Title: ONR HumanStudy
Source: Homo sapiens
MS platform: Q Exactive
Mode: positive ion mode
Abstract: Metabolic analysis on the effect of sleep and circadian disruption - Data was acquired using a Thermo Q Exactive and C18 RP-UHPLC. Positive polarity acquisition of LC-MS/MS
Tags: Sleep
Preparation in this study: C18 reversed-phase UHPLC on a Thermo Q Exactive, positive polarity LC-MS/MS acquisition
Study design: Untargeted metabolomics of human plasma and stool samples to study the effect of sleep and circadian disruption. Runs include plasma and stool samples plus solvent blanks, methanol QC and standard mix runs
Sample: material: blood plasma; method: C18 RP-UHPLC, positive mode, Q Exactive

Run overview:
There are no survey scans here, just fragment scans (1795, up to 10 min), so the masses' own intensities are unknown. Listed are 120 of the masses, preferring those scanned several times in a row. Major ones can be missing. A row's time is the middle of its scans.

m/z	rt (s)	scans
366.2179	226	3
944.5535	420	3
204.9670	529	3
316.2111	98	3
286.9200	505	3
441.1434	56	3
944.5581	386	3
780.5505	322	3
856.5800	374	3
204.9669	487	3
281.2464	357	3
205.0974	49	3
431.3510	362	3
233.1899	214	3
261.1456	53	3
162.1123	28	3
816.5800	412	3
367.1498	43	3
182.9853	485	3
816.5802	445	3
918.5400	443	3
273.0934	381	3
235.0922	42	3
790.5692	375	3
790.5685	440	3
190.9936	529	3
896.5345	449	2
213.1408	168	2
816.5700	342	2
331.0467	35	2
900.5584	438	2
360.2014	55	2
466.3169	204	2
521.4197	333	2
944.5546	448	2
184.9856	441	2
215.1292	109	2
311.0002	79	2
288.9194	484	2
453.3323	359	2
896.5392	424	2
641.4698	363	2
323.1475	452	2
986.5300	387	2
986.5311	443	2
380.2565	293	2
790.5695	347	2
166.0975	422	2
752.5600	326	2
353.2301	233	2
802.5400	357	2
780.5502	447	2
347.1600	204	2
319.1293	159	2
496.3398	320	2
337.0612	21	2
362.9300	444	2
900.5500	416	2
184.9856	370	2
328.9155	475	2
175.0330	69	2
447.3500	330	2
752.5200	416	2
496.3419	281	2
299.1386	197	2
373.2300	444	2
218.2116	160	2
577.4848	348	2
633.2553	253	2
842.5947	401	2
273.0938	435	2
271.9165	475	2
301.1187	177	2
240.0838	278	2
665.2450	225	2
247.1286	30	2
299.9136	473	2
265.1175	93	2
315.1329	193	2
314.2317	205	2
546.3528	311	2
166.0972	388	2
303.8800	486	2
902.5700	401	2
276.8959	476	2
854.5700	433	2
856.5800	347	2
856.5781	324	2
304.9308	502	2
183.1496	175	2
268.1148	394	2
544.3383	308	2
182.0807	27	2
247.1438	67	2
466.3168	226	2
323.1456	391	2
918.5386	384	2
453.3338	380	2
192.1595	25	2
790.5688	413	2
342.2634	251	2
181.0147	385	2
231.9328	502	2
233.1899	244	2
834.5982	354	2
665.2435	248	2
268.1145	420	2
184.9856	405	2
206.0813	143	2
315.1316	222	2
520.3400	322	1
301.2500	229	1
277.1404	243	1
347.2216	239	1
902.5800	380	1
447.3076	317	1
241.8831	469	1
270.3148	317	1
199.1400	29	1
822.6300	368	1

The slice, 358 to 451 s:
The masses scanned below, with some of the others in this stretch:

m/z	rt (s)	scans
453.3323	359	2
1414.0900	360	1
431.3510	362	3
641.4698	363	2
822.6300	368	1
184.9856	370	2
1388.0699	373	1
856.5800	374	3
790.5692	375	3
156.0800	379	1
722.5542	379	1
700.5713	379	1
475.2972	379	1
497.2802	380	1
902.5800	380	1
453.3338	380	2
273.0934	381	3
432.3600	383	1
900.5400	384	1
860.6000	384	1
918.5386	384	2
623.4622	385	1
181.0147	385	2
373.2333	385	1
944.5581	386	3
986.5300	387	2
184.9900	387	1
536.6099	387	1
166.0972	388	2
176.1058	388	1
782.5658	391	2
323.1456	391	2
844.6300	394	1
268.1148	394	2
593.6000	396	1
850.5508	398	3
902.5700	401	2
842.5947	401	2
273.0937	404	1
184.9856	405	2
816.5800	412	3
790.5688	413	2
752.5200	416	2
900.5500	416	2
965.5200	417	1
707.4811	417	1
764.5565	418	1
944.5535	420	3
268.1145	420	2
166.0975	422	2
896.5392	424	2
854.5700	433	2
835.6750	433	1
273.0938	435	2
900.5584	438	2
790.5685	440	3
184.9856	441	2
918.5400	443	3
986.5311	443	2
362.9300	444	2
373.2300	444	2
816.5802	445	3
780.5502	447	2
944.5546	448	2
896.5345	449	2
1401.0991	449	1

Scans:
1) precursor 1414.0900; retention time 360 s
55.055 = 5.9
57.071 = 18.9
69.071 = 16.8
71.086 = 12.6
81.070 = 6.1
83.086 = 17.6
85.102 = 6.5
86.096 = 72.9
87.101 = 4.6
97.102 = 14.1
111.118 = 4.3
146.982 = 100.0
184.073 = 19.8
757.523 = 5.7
Fragments with one fitting formula: 97.102 C7H13+, 86.096 C5H12N+, 85.102 C6H13+, 83.086 C6H11+, 81.070 C6H9+, 71.086 C5H11+, 69.071 C5H9+, 57.071 C4H9+, 55.055 C4H7+. Formula: undetermined. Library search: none.

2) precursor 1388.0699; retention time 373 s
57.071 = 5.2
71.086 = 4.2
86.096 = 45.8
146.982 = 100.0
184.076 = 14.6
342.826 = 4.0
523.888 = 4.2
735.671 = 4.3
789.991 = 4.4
Fragments with one fitting formula: 86.096 C5H12N+, 57.071 C4H9+. Formula: undetermined. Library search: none.

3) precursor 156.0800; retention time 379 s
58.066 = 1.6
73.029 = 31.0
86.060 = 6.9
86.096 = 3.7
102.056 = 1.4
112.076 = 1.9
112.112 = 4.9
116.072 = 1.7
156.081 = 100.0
Formula: undetermined. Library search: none.

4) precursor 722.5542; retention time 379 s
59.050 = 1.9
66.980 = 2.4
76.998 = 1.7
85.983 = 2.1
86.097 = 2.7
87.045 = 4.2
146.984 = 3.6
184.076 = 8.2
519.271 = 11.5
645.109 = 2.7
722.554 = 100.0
Fragments with one fitting formula: 87.045 C4H7O2+, 86.097 C5H12N+, 59.050 C3H7O+. Formula: undetermined. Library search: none.

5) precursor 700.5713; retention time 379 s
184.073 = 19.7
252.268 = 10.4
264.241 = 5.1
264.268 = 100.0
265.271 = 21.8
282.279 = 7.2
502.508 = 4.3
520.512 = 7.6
Lipid: HexCer 18:1;O2/16:0 (C40H77NO8, [M+H]+).
Peak formulas, by exact mass:
252.268: C17H34N+
264.268: C18H34N+
282.279: C18H36NO+

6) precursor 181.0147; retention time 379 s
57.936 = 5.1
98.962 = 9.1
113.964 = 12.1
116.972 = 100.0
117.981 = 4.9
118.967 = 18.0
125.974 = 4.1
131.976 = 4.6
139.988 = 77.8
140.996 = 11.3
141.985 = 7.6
Likely inorganic or metal-containing ion. Estimated probability 0.80.

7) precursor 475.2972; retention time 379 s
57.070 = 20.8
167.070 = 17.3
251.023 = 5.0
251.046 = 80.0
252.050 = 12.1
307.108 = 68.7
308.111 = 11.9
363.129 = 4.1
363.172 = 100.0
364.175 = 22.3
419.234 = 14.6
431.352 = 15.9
Likely formula C28H43O4P ([M+H]+, ion C28H44O4P+). Estimated probability 0.89. Likely class: Organic phosphoric acids and derivatives.
Peak formulas, by exact mass:
57.070: C4H9+
251.046: C12H12O4P+
307.108: C16H20O4P+
363.172: C20H28O4P+
419.234: C24H36O4P+

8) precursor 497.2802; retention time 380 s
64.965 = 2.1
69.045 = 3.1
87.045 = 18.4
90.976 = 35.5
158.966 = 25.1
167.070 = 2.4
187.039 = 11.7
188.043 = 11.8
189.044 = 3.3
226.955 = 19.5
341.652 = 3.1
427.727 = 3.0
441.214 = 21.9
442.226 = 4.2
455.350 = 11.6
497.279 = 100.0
Appears at about the same time as scan 7, and together they fit one molecule, C28H43O4P, as [M+H]+ there and [M+Na]+ here. The ion is then C28H43NaO4P+.

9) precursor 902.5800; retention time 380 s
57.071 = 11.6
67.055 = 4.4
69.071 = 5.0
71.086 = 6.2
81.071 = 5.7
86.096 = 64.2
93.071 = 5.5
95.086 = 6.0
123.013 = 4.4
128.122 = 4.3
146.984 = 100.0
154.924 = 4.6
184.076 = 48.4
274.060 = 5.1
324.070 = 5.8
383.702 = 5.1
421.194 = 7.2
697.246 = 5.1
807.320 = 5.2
Fragments with one fitting formula: 95.086 C7H11+, 93.071 C7H9+, 86.096 C5H12N+, 81.071 C6H9+, 71.086 C5H11+, 57.071 C4H9+. Formula: undetermined. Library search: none.

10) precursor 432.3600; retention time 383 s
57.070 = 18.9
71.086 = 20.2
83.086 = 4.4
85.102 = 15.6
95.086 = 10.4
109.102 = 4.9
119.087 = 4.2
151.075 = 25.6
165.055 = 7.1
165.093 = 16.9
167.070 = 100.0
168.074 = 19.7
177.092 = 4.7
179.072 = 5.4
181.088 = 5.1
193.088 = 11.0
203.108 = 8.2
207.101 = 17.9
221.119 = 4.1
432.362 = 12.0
Fragments with one fitting formula: 95.086 C7H11+, 85.102 C6H13+, 71.086 C5H11+, 57.070 C4H9+. Formula: undetermined. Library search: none.

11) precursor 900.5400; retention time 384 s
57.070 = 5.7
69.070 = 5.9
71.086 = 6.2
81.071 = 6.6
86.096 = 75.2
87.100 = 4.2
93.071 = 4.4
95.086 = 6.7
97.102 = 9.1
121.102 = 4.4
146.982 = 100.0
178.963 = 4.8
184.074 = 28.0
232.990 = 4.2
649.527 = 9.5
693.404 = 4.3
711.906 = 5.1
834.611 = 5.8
Fragments with one fitting formula: 97.102 C7H13+, 95.086 C7H11+, 86.096 C5H12N+, 81.071 C6H9+, 71.086 C5H11+, 69.070 C5H9+, 57.070 C4H9+. Formula: undetermined. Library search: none.

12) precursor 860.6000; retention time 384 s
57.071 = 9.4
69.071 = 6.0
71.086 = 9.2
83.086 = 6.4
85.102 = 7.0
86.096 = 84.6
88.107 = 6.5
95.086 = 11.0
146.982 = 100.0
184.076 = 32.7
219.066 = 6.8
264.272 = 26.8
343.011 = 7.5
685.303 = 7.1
Tentative composition C46H87NO11P+. Estimated probability 0.61.
Peak formulas, by exact mass:
57.071: C4H9+
69.071: C5H9+
71.086: C5H11+
83.086: C6H11+
85.102: C6H13+
86.096: C5H12N+
95.086: C7H11+
184.076: C12H10NO+
219.066: C12H11O4+

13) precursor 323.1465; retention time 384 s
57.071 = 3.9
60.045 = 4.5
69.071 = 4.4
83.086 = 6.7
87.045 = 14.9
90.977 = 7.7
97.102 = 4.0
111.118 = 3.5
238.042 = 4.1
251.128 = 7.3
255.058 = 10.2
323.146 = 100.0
Fragments with one fitting formula: 97.102 C7H13+, 87.045 C4H7O2+, 83.086 C6H11+, 69.071 C5H9+, 60.045 C2H6NO+, 57.071 C4H9+. Formula: undetermined. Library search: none.

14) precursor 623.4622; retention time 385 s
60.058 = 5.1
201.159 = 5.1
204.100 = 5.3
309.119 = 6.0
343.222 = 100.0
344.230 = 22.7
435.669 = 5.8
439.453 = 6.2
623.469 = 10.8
Tentative composition C38H64NaO5+. Another ion of the same compound would help confirm this.

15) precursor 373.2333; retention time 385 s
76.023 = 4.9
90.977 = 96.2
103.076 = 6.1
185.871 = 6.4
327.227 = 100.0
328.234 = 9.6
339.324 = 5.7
Losses from the precursor: CH2O2 to 327.227. Fragments with one fitting formula: 103.076 C5H11O2+. Formula: undetermined. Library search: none.

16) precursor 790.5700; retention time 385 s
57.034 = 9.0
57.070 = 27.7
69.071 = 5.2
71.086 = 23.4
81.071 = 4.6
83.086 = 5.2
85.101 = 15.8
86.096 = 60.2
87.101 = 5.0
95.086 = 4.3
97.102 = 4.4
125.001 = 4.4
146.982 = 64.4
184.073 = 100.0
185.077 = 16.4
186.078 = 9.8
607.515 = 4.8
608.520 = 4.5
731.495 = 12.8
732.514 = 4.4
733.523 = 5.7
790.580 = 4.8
Tentative composition C44H82NNaO7P+. Estimated probability 0.56. Likely class: Glycerophospholipids.
Peak formulas, by exact mass:
57.034: C3H5O+
57.070: C4H9+
69.071: C5H9+
71.086: C5H11+
81.071: C6H9+
83.086: C6H11+
85.101: C6H13+
86.096: C5H12N+
95.086: C7H11+
97.102: C7H13+
146.982: C2H5NaO4P+
731.495: C41H73NaO7P+
790.580: C44H82NNaO7P+ precursor

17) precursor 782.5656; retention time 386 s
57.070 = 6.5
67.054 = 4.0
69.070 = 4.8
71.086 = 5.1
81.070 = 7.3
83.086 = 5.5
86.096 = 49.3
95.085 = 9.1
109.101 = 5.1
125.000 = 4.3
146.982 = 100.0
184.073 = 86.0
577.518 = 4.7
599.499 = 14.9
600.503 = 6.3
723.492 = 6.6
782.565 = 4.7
Likely formula C42H82NO8P ([M+Na]+, ion C42H82NNaO8P+). Estimated probability 0.74. Likely class: Glycerophospholipids.
Peak formulas, by exact mass:
57.070: C4H9+
67.054: C5H7+
69.070: C5H9+
71.086: C5H11+
81.070: C6H9+
83.086: C6H11+
86.096: C5H12N+
95.085: C7H11+
109.101: C8H13+
146.982: C2H5NaO4P+
599.499: C37H68NaO4+
723.492: C39H73NaO8P+
782.565: C42H82NNaO8P+ precursor

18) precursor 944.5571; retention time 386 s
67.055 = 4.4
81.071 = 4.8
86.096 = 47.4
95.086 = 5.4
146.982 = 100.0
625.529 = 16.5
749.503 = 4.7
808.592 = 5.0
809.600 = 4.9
Fragments with one fitting formula: 95.086 C7H11+, 86.096 C5H12N+. Often a marker: 86.096 (leucine or isoleucine immonium); isomers are possible. Formula: undetermined. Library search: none.

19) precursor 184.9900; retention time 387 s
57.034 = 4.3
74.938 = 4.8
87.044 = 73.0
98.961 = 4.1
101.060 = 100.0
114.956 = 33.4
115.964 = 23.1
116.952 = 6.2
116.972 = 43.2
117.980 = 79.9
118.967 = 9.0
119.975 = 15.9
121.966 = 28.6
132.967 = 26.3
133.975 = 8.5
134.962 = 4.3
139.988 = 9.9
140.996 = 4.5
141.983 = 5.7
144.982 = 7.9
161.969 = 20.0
Likely inorganic or metal-containing ion. Estimated probability 0.80.

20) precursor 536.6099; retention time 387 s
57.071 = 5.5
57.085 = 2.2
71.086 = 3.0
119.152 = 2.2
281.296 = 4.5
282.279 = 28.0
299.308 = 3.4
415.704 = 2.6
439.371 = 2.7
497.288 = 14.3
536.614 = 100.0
Tentative composition C37H78N+. A better scan would help confirm this.

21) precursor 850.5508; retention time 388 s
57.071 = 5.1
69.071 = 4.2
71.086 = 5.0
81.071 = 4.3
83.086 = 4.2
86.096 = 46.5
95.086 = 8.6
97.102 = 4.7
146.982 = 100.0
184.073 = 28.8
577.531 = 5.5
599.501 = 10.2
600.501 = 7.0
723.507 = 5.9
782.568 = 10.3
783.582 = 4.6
Fragments with one fitting formula: 95.086 C7H11+, 86.096 C5H12N+, 57.071 C4H9+. Formula: undetermined. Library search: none.

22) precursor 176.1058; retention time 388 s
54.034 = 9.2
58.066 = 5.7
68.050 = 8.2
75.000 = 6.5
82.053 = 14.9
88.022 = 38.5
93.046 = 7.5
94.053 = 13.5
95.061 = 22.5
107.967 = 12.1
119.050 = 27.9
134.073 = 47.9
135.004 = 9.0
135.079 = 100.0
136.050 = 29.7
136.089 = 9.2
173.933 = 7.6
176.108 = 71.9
Tentative composition C11H14NO+. Estimated probability 0.86.
Peak formulas, by exact mass:
54.034: C3H4N+
58.066: C3H8N+
68.050: C4H6N+
119.050: C8H7O+
134.073: C9H10O+•
135.079: C9H11O+
176.108: C11H14NO+ precursor

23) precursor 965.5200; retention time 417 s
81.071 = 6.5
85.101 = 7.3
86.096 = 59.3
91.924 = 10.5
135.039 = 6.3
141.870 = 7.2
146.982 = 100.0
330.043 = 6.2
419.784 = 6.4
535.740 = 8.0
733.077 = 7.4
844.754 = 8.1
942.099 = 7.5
Fragments with one fitting formula: 86.096 C5H12N+, 85.101 C6H13+, 81.071 C6H9+. Often a marker: 86.096 (leucine or isoleucine immonium); isomers are possible. Formula: undetermined. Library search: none.

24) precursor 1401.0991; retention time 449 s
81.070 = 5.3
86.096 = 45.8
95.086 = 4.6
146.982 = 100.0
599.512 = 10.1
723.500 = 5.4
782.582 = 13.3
Fragments with one fitting formula: 86.096 C5H12N+, 81.070 C6H9+. Often a marker: 86.096 (leucine or isoleucine immonium); isomers are possible. Formula: undetermined. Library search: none.

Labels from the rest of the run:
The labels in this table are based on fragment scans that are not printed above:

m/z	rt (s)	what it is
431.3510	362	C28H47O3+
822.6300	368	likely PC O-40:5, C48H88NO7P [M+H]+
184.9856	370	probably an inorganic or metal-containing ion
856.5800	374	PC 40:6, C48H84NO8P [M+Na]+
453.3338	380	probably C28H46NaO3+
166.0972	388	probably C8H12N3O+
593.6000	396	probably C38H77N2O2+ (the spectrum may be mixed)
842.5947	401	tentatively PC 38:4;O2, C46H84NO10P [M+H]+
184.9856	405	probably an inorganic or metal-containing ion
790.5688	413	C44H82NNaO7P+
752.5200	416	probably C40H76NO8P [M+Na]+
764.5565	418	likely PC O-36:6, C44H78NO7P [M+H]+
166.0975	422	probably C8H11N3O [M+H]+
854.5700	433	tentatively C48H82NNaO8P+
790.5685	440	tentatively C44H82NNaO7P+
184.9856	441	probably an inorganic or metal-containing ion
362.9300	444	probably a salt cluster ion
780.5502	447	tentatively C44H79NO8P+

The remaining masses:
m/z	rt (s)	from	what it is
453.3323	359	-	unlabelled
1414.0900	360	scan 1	unlabelled
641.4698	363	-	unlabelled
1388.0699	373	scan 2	unlabelled
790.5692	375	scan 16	tentatively C44H82NNaO7P+
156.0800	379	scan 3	unlabelled
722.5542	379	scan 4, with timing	probably [M+Na]+ of the molecule that gives 700.5713 (HexCer 18:1;O2/16:0)
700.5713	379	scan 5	HexCer 18:1;O2/16:0, C40H77NO8 [M+H]+
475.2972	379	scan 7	probably C28H43O4P [M+H]+
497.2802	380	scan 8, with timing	probably [M+Na]+ of the molecule that gives 475.2972 (C28H43O4P)
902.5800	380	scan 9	unlabelled
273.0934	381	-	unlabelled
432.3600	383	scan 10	unlabelled
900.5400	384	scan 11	unlabelled
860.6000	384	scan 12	tentatively C46H87NO11P+
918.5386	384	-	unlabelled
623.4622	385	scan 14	tentatively C38H64NaO5+
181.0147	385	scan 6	probably an inorganic or metal-containing ion
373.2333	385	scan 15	unlabelled
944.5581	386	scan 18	unlabelled
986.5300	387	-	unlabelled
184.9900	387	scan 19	probably an inorganic or metal-containing ion
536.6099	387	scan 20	tentatively C37H78N+
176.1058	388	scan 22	tentatively C11H14NO+
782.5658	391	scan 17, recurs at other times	probably C42H82NO8P [M+Na]+ (perhaps background, or a peak's tail)
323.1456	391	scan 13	unlabelled
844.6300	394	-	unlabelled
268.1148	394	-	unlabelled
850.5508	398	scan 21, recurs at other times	unlabelled (perhaps background, or a peak's tail)
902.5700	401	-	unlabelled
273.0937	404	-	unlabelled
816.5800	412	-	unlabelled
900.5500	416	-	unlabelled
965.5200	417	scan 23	unlabelled
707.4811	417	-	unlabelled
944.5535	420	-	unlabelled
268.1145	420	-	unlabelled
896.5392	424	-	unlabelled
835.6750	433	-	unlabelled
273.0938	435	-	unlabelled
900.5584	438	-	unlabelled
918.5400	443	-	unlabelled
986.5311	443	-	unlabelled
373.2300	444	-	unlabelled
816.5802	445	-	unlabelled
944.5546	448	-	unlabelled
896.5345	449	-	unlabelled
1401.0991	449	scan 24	unlabelled

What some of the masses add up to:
- At 379 s, 2 masses probably come from one molecule, HexCer 18:1;O2/16:0 (C40H77NO8): 700.5713 [M+H]+ and 722.5542 [M+Na]+.
- At 379 s, 2 masses probably come from one molecule, C28H43O4P: 475.2972 [M+H]+ and 497.2802 [M+Na]+.